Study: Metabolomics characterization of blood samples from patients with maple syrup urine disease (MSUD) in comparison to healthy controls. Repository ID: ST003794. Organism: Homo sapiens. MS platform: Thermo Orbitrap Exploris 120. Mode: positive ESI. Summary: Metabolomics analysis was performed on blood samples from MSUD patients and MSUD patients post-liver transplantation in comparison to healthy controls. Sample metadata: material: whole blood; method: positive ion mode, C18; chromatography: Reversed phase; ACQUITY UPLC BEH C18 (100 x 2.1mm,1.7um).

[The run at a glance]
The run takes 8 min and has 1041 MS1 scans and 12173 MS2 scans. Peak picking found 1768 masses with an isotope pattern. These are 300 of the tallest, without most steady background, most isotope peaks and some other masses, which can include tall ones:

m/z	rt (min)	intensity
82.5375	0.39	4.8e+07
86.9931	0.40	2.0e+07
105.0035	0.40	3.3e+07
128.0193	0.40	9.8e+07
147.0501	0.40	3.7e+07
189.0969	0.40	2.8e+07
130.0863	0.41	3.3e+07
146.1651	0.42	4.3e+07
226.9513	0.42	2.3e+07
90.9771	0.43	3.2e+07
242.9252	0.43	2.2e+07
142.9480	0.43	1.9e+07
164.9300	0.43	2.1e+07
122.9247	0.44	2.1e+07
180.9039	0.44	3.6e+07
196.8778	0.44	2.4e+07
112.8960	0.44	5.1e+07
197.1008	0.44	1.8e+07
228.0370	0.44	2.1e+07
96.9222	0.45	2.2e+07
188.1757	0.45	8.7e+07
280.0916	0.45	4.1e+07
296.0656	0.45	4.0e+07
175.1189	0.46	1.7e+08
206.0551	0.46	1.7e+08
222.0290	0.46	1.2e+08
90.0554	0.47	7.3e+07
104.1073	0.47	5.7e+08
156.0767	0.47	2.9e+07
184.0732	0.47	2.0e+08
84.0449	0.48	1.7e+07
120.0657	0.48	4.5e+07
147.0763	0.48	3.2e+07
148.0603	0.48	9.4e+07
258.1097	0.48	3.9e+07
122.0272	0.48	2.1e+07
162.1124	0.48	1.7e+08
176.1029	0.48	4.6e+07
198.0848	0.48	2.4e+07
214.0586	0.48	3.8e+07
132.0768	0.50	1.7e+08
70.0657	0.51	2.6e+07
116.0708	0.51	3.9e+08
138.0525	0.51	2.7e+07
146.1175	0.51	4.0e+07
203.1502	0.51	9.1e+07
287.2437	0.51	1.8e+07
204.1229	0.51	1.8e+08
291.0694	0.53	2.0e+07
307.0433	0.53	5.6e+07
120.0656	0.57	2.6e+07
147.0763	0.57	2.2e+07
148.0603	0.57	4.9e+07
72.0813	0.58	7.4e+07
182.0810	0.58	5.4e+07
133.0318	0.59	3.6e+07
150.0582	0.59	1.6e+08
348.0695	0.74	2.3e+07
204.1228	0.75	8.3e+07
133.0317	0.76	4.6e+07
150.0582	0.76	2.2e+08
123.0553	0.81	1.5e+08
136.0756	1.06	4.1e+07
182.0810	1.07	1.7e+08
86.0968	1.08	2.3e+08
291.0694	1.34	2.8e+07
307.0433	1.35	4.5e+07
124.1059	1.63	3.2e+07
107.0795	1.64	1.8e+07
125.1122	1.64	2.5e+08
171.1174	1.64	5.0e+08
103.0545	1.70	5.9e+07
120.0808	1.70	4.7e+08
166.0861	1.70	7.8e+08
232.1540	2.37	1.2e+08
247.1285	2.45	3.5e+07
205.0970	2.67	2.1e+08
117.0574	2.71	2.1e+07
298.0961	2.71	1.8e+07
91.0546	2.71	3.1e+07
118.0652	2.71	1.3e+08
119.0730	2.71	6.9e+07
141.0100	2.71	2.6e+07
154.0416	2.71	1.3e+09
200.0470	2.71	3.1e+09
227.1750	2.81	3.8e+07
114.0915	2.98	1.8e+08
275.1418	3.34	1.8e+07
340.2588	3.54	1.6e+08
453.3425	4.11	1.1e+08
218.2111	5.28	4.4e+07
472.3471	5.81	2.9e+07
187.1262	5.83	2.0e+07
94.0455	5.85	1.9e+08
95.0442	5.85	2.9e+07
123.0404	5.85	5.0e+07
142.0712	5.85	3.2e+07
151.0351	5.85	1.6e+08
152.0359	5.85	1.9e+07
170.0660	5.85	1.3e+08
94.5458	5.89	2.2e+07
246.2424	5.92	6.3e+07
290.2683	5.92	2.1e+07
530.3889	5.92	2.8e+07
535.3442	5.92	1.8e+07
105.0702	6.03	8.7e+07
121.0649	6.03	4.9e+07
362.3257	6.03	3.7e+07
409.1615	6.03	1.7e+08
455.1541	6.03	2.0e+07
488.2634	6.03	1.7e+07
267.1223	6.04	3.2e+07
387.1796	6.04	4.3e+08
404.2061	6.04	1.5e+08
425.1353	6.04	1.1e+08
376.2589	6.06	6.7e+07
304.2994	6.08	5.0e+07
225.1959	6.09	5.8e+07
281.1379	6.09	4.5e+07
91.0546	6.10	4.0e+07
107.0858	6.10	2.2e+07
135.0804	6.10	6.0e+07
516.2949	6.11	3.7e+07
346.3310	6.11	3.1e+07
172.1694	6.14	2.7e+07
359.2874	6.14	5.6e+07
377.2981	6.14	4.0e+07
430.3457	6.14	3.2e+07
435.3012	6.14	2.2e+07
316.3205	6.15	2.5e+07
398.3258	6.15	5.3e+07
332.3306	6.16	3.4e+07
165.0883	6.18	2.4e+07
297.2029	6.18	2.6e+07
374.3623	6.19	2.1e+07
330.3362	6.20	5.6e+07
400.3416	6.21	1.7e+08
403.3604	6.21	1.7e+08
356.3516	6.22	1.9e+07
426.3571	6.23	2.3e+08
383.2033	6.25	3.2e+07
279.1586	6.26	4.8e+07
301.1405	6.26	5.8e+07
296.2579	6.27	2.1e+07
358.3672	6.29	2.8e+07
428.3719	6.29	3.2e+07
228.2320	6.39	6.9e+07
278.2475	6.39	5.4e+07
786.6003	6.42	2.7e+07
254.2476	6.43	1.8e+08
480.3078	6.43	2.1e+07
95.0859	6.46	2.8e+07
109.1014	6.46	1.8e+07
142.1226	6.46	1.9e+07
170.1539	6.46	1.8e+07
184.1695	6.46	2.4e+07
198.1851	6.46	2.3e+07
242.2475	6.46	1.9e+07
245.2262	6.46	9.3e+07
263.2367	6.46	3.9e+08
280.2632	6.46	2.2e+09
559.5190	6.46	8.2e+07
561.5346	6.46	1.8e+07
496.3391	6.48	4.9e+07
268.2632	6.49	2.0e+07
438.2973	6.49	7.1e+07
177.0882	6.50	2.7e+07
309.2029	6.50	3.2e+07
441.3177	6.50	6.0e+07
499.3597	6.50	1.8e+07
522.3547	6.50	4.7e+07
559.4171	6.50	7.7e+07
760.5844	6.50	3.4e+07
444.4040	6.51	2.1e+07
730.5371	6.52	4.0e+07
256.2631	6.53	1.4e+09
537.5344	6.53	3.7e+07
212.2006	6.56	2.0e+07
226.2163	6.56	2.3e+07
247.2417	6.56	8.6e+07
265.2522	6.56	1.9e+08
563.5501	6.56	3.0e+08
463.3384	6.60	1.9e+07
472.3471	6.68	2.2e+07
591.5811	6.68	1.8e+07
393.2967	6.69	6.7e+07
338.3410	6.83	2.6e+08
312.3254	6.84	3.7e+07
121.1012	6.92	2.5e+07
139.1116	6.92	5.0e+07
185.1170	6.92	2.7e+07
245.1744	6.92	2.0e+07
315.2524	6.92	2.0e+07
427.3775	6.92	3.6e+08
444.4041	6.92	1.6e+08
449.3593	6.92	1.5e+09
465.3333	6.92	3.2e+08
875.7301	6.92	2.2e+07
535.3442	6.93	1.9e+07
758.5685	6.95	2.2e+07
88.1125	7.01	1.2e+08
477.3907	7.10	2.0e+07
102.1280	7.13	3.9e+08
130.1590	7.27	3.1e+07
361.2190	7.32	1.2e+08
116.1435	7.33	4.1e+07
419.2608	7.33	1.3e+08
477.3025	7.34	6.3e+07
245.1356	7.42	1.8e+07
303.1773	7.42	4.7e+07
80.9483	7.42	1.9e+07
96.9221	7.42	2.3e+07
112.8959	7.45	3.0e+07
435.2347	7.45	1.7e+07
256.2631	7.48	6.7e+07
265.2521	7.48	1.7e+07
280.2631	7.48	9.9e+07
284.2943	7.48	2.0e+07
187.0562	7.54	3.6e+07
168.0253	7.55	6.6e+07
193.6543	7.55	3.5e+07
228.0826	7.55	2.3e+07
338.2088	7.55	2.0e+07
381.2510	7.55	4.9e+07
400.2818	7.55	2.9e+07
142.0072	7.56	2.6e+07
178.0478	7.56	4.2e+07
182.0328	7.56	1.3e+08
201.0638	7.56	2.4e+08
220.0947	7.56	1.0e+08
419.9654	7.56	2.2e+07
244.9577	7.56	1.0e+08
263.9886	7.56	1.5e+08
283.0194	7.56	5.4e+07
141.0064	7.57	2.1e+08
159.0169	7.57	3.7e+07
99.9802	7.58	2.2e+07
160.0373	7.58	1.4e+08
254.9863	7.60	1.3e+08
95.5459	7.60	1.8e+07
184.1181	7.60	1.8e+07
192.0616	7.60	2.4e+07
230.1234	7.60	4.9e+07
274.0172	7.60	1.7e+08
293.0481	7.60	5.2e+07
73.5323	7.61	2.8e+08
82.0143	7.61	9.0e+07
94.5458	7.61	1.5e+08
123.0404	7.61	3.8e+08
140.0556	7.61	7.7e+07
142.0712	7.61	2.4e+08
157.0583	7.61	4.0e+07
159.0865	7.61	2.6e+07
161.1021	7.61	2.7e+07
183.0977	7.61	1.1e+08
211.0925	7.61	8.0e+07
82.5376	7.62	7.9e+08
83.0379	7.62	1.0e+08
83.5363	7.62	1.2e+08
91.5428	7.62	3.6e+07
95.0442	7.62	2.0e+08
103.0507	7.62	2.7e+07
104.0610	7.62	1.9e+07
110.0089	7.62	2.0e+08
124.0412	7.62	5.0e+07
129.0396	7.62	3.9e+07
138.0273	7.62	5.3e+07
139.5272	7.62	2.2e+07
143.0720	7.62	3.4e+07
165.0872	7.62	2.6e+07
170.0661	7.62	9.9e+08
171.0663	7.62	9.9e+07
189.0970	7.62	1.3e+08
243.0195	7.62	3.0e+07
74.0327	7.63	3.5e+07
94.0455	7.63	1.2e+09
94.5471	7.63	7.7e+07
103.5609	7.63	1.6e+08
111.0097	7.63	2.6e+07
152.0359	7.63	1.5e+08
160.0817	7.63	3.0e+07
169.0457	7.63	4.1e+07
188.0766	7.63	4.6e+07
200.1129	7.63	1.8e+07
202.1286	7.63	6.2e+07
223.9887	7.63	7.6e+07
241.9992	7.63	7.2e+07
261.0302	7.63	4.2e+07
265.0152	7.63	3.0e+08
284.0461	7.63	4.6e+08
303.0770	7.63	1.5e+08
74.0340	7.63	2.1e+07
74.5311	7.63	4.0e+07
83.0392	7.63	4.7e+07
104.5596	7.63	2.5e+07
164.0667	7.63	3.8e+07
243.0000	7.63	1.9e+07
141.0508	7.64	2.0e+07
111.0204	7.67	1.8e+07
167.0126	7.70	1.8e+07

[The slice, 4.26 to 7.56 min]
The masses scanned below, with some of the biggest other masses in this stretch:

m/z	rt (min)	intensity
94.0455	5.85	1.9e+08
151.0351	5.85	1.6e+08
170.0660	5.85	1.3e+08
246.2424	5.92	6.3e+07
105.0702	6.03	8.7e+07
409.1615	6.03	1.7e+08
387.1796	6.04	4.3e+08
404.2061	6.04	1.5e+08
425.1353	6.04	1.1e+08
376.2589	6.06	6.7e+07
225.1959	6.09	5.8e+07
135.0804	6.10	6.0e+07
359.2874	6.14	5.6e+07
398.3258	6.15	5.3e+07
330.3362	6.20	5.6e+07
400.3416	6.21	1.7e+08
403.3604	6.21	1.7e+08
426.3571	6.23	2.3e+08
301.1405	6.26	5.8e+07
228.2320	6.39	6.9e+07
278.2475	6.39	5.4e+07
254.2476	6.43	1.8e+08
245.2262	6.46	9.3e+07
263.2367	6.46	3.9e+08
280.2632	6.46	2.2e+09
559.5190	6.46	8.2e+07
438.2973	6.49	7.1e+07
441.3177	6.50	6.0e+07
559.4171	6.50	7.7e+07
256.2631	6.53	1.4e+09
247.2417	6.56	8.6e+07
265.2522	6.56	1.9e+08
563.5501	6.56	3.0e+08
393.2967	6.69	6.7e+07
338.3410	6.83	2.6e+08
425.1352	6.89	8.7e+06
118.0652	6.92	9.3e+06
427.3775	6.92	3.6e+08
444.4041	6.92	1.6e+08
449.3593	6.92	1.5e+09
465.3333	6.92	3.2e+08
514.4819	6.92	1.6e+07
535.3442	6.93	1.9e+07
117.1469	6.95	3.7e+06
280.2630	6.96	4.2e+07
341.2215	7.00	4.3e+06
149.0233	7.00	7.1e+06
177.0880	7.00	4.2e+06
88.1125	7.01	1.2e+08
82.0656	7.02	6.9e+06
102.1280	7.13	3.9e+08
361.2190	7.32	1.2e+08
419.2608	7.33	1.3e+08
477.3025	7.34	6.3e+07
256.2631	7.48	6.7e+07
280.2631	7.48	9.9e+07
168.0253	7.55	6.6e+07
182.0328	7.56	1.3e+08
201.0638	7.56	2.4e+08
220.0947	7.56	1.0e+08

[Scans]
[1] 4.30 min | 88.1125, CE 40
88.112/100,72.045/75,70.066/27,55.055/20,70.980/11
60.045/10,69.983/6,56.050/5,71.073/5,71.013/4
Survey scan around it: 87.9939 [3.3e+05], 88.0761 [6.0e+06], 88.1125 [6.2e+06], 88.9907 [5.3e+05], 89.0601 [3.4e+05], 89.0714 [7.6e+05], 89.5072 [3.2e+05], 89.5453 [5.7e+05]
Not annotated. The spectrum may be mixed.

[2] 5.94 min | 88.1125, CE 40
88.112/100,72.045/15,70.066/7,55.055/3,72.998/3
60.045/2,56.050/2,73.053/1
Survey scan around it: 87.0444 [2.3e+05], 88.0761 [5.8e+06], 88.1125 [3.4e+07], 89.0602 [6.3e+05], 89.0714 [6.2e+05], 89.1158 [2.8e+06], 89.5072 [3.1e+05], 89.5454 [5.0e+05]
Unknown.

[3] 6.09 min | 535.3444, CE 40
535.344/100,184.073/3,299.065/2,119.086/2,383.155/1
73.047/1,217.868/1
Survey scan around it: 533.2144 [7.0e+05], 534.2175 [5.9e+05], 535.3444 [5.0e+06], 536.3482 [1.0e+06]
Likely siloxane background ion. This scan alone may not settle the call. Confidence 0.93.

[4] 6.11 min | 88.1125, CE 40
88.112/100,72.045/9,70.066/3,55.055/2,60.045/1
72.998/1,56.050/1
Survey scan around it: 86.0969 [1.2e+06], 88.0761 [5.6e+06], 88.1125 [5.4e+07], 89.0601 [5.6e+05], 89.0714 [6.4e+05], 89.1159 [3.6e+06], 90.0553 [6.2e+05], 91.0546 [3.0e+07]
Unknown.

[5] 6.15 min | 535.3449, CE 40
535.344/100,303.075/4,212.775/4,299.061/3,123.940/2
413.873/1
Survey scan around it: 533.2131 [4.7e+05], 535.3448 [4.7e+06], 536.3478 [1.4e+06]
Likely siloxane background ion. This scan alone may not settle the call. Confidence 0.93.

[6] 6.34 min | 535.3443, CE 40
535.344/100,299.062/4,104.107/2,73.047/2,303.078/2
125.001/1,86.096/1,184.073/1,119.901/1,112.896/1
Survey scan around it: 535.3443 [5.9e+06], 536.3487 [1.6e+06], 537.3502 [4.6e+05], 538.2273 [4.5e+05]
Likely siloxane background ion. Confidence 0.95.

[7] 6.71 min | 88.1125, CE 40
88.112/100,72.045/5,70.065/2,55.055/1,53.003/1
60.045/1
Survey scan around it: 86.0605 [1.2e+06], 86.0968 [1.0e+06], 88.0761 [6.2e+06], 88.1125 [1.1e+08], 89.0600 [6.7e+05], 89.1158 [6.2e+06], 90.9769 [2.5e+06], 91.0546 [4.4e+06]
Unknown.

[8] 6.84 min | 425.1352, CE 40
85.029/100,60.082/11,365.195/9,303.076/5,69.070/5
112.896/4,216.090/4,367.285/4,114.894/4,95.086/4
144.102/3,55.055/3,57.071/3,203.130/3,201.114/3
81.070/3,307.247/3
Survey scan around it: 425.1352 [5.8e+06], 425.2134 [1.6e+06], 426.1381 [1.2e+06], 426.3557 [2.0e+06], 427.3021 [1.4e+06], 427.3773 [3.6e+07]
[M+K]+ of C22H26O6; best candidate, uncertain: Cc1ccc(C2OC3COC(c4ccc(C)cc4)OC3C(C(O)CO)O2)cc1. This ion alone may not settle the call. Confidence 0.53.
Peak formulas, by exact mass:
- 69.070 = C5H9+
- 85.029 = C4H5O2+

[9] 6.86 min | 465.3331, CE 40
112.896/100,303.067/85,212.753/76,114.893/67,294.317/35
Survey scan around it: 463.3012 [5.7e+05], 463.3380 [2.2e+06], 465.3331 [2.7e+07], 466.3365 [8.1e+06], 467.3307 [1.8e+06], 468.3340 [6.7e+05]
Ion formula C26H50KO4+; adduct and structure open. This ion alone may not settle the call.

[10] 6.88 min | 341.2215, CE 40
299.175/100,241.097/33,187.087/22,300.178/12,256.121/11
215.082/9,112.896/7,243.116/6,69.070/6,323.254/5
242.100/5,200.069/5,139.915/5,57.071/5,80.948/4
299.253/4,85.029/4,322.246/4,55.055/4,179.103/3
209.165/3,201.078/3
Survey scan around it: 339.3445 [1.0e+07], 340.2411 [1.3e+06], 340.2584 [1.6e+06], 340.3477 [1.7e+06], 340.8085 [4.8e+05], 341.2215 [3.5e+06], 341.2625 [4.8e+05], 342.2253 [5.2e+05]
Candidate ion formulas, none certain: C21H29N2O2+ 0.62. If C21H29N2O2+: assigned product ions: 299.175 C18H23N2O2+, 241.097 C14H13N2O2+, 215.082 C12H11N2O2+, 187.087 C11H11N2O+, 85.029 C4H5O2+, 69.070 C5H9+, 57.071 C4H9+. Mass differences fit C3H6 to 299.175.

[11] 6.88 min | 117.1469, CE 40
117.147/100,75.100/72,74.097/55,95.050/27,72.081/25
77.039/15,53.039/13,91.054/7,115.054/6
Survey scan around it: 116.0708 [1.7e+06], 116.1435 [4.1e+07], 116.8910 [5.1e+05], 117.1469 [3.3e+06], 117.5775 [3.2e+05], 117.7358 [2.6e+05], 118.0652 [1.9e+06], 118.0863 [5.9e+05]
Ion formula C7H18N+; adduct and structure open. What was isolated is the M+1 isotope of that ion.

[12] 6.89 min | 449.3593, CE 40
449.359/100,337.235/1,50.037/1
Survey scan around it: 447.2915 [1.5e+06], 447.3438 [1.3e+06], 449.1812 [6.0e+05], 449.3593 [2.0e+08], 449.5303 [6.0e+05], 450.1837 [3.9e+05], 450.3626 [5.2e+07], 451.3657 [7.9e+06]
Comes out with scan 9, and the two masses fit one molecule, C26H50O4, as [M+K]+ there and [M+Na]+ here. The ion is then C26H50NaO4+.
Peak formulas, by exact mass:
- 337.235 = C18H34NaO4+
- 449.359 = C26H50NaO4+ (precursor)
Structure candidates for C26H50O4 [M+Na]+, most likely first:
- bis (2ethylhexyl) sebacate, CCCCC(CC)COC(=O)CCCCCCCCC(=O)OCC(CC)CCCC, p=0.16
- Dioctyl sebacate, CCCCCCCCOC(=O)CCCCCCCCC(=O)OCCCCCCCC, p=0.12
- bis(6-methylheptyl) decanedioate, CC(C)CCCCCOC(=O)CCCCCCCCC(=O)OCCCCCC(C)C, p=0.07
- none of these, p=0.65

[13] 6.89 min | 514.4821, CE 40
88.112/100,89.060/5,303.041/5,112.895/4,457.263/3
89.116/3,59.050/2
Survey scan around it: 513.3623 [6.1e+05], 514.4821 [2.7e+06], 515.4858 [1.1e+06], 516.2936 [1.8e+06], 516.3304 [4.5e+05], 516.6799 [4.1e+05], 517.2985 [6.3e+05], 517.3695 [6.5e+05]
Best ion formula, uncertain: C31H64NO4+. This scan alone may not settle the call. Confidence 0.75.
Peak formulas, by exact mass:
- 88.112 = C5H14N+

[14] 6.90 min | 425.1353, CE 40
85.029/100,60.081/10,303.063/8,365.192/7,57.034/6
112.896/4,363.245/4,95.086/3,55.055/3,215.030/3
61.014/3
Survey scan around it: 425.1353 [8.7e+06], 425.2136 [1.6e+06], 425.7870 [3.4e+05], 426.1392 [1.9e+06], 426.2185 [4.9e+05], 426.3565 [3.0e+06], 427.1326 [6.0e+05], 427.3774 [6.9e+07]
[M+K]+ of C22H26O6; best candidate, uncertain: Cc1ccc(C2OC3COC(c4ccc(C)cc4)OC3C(C(O)CO)O2)cc1. This ion alone may not settle the call. Confidence 0.53.
Peak formulas, by exact mass:
- 57.034 = C3H5O+
- 85.029 = C4H5O2+
- 303.063 = C14H16KO5+

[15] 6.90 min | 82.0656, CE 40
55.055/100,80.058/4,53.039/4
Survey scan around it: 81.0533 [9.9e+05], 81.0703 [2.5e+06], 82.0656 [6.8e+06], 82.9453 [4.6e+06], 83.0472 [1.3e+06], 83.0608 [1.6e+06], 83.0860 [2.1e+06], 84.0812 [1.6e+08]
Best ion formula, uncertain: C5H8N+. Confidence 0.64.
Peak formulas, by exact mass:
- 55.055 = C4H7+ (loss of HCN)

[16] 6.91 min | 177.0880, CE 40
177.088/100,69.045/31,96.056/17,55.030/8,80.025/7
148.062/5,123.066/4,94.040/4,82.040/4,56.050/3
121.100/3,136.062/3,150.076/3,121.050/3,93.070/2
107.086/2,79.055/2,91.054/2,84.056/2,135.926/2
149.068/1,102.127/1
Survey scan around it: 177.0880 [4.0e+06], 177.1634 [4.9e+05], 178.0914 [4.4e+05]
Likely formula C7H8N6 ([M+H]+, ion C7H9N6+). Confidence 0.79.
Peak formulas, by exact mass:
- 55.030 = C2H3N2+
- 56.050 = C3H6N+
- 69.045 = C3H5N2+
- 80.025 = C3H2N3+ (loss of C4H7N3)
- 82.040 = C3H4N3+ (loss of C4H5N3)
- 84.056 = C3H6N3+ (loss of C4H3N3)
- 94.040 = C4H4N3+ (loss of C3H5N3)
- 96.056 = C4H6N3+ (loss of C3H3N3)
- 121.050 = C5H5N4+ (loss of C2H4N2)
- 123.066 = C5H7N4+ (loss of C2H2N2)
- 136.062 = C5H6N5+ (loss of C2H3N)
- 148.062 = C6H6N5+ (loss of CH3N)
- 177.088 = C7H9N6+ (precursor)

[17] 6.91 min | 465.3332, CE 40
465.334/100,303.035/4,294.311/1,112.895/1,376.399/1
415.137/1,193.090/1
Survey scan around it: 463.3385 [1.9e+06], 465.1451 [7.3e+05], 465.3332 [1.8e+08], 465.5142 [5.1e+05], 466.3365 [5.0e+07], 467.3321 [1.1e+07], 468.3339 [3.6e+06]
Comes out with scan 12, and together they fit one molecule, C26H50O4, as [M+Na]+ there and [M+K]+ here. So this ion is probably C26H50KO4+.

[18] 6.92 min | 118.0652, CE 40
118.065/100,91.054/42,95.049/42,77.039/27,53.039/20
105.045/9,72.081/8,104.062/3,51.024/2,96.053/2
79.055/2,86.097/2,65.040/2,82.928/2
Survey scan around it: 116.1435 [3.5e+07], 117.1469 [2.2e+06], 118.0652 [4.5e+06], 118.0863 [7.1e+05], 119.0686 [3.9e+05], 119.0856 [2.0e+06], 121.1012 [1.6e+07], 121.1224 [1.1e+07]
Best ion formula, uncertain: C8H8N+. Confidence 0.64.
Peak formulas, by exact mass:
- 51.024 = C4H3+ (loss of C4H5N)
- 53.039 = C4H5+ (loss of C4H3N)
- 77.039 = C6H5+ (loss of C2H3N)
- 79.055 = C6H7+ (loss of C2HN)
- 91.054 = C7H7+ (loss of HCN)
- 118.065 = C8H8N+ (precursor)

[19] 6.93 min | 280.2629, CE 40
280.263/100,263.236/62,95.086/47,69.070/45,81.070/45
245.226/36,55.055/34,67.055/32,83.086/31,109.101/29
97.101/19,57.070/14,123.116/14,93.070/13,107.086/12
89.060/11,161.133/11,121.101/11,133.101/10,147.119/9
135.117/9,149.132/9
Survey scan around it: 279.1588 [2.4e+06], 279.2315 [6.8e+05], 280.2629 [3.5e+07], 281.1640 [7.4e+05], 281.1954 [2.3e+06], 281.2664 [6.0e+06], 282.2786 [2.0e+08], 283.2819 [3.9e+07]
A weak lead: FA 18:2 amide, C18H33NO, [M+H]+. Confidence 0.66.
Peak formulas, by exact mass:
- 55.055 = C4H7+
- 57.070 = C4H9+
- 67.055 = C5H7+
- 69.070 = C5H9+
- 81.070 = C6H9+
- 83.086 = C6H11+
- 93.070 = C7H9+
- 95.086 = C7H11+
- 97.101 = C7H13+
- 107.086 = C8H11+
- 109.101 = C8H13+
- 121.101 = C9H13+
- 123.116 = C9H15+
- 133.101 = C10H13+
- 135.117 = C10H15+
- 149.132 = C11H17+
- 245.226 = C18H29+ (loss of H2O + NH3)
- 263.236 = C18H31O+ (loss of NH3)
- 280.263 = C18H34NO+ (precursor)

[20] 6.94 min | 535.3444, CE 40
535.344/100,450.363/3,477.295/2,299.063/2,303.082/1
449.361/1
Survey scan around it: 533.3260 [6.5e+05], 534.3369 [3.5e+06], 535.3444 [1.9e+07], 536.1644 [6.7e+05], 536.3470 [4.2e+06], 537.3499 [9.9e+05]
Likely siloxane background ion. This scan alone may not settle the call. Confidence 0.93.

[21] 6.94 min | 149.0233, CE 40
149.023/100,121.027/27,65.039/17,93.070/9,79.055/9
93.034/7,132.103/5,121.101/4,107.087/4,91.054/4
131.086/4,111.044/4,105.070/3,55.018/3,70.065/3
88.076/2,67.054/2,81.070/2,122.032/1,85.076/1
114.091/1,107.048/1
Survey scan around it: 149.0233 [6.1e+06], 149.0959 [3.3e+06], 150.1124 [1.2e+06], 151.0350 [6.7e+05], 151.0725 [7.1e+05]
Small ions: 93.034 C6H5O+, 70.065 C4H8N+, 65.039 C5H5+, 55.018 C3H3O+.

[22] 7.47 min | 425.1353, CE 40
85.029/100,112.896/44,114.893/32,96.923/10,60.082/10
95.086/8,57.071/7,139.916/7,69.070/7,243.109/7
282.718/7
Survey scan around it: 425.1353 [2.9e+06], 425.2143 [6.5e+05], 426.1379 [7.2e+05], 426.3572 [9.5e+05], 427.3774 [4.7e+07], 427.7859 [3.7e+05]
Small ions: 95.086 C7H11+, 85.029 C4H5O2+, 69.070 C5H9+. Possible markers: 85.029 (the acylcarnitine marker).

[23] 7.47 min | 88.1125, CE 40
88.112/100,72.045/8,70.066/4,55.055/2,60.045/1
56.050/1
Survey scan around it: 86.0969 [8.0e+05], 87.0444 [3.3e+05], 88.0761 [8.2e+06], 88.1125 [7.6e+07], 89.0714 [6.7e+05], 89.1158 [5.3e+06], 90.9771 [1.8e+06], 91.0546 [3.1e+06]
Unassigned.

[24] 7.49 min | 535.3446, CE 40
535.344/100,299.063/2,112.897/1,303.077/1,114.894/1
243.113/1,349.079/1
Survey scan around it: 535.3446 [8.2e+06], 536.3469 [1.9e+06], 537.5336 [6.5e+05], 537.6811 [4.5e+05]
Likely siloxane background ion. This scan alone may not settle the call. Confidence 0.93.

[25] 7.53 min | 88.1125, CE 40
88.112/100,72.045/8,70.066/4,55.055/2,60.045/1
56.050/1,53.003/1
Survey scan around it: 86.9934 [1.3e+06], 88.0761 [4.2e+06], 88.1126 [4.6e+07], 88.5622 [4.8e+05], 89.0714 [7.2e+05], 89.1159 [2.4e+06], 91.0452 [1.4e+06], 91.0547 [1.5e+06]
Unknown.

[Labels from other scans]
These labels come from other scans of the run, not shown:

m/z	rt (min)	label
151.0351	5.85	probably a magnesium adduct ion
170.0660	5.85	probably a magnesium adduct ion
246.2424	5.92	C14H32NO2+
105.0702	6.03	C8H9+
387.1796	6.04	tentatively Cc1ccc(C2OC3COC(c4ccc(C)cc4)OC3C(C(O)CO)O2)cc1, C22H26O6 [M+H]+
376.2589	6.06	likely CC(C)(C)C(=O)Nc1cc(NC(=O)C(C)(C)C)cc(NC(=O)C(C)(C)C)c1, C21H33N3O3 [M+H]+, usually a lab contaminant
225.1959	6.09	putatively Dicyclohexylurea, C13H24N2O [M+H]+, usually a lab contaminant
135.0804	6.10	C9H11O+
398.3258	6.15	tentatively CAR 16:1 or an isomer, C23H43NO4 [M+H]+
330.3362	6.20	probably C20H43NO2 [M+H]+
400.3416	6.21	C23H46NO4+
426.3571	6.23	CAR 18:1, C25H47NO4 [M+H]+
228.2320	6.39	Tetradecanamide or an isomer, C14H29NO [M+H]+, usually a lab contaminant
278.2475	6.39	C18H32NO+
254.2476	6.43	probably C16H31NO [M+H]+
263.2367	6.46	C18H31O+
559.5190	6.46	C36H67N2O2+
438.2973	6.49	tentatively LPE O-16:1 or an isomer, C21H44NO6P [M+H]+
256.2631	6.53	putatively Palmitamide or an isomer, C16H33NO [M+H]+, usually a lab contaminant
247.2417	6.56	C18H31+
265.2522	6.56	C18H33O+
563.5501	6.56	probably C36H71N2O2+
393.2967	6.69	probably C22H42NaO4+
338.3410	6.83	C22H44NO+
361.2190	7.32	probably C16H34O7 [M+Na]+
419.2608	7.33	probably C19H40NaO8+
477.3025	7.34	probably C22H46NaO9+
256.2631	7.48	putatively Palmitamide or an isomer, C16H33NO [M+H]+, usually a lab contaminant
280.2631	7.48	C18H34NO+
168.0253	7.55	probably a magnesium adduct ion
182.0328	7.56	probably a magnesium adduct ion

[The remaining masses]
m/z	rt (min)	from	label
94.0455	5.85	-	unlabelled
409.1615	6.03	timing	probably [M+Na]+ of the molecule that gives 387.1796 (C22H26O6)
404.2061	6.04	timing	probably [M+NH4]+ of the molecule that gives 387.1796 (C22H26O6)
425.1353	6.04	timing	probably [M+K]+ of the molecule that gives 387.1796 (C22H26O6)
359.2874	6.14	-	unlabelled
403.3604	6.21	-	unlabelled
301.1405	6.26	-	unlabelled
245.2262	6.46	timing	probably [M+H-H2O]+ of the molecule that gives 263.2367 (C18H30O)
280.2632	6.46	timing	probably [M+NH4]+ of the molecule that gives 263.2367 (C18H30O)
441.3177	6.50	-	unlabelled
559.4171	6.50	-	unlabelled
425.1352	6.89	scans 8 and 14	tentatively Cc1ccc(C2OC3COC(c4ccc(C)cc4)OC3C(C(O)CO)O2)cc1, C22H26O6 [M+K]+
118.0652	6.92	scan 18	tentatively C8H8N+
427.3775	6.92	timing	probably [M+H]+ of the molecule that gives 449.3593 (C26H50O4)
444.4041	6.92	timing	probably [M+NH4]+ of the molecule that gives 449.3593 (C26H50O4)
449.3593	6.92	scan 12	probably C26H50O4 [M+Na]+
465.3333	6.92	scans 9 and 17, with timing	probably [M+K]+ of the molecule that gives 449.3593 (C26H50O4)
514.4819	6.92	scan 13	tentatively C31H64NO4+
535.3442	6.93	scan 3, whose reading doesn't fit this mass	unlabelled
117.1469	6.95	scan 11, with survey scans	probably an isotope peak of 116.1435
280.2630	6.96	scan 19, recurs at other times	tentatively FA 18:2 amide, C18H33NO [M+H]+ (perhaps background, or a peak's tail)
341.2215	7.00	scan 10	unlabelled
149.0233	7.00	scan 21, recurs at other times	unlabelled (perhaps background, or a peak's tail)
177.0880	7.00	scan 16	probably C7H8N6 [M+H]+
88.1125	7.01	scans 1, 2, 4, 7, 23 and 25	unlabelled
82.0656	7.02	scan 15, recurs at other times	tentatively C5H8N+ (perhaps background, or a peak's tail)
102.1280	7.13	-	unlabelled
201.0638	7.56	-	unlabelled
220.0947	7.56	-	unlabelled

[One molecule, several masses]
- At 6.04 min, 4 masses probably come from one molecule, tentatively Cc1ccc(C2OC3COC(c4ccc(C)cc4)OC3C(C(O)CO)O2)cc1 (C22H26O6): 387.1796 [M+H]+, 409.1615 [M+Na]+, 404.2061 [M+NH4]+ and 425.1353 [M+K]+.
- At 6.46 min, 3 masses probably come from one molecule, C18H30O: 263.2367 [M+H]+, 280.2632 [M+NH4]+ and 245.2262 [M+H-H2O]+.
- At 6.92 min, 4 masses probably come from one molecule, C26H50O4: 449.3593 [M+Na]+, 427.3775 [M+H]+, 444.4041 [M+NH4]+ and 465.3333 [M+K]+.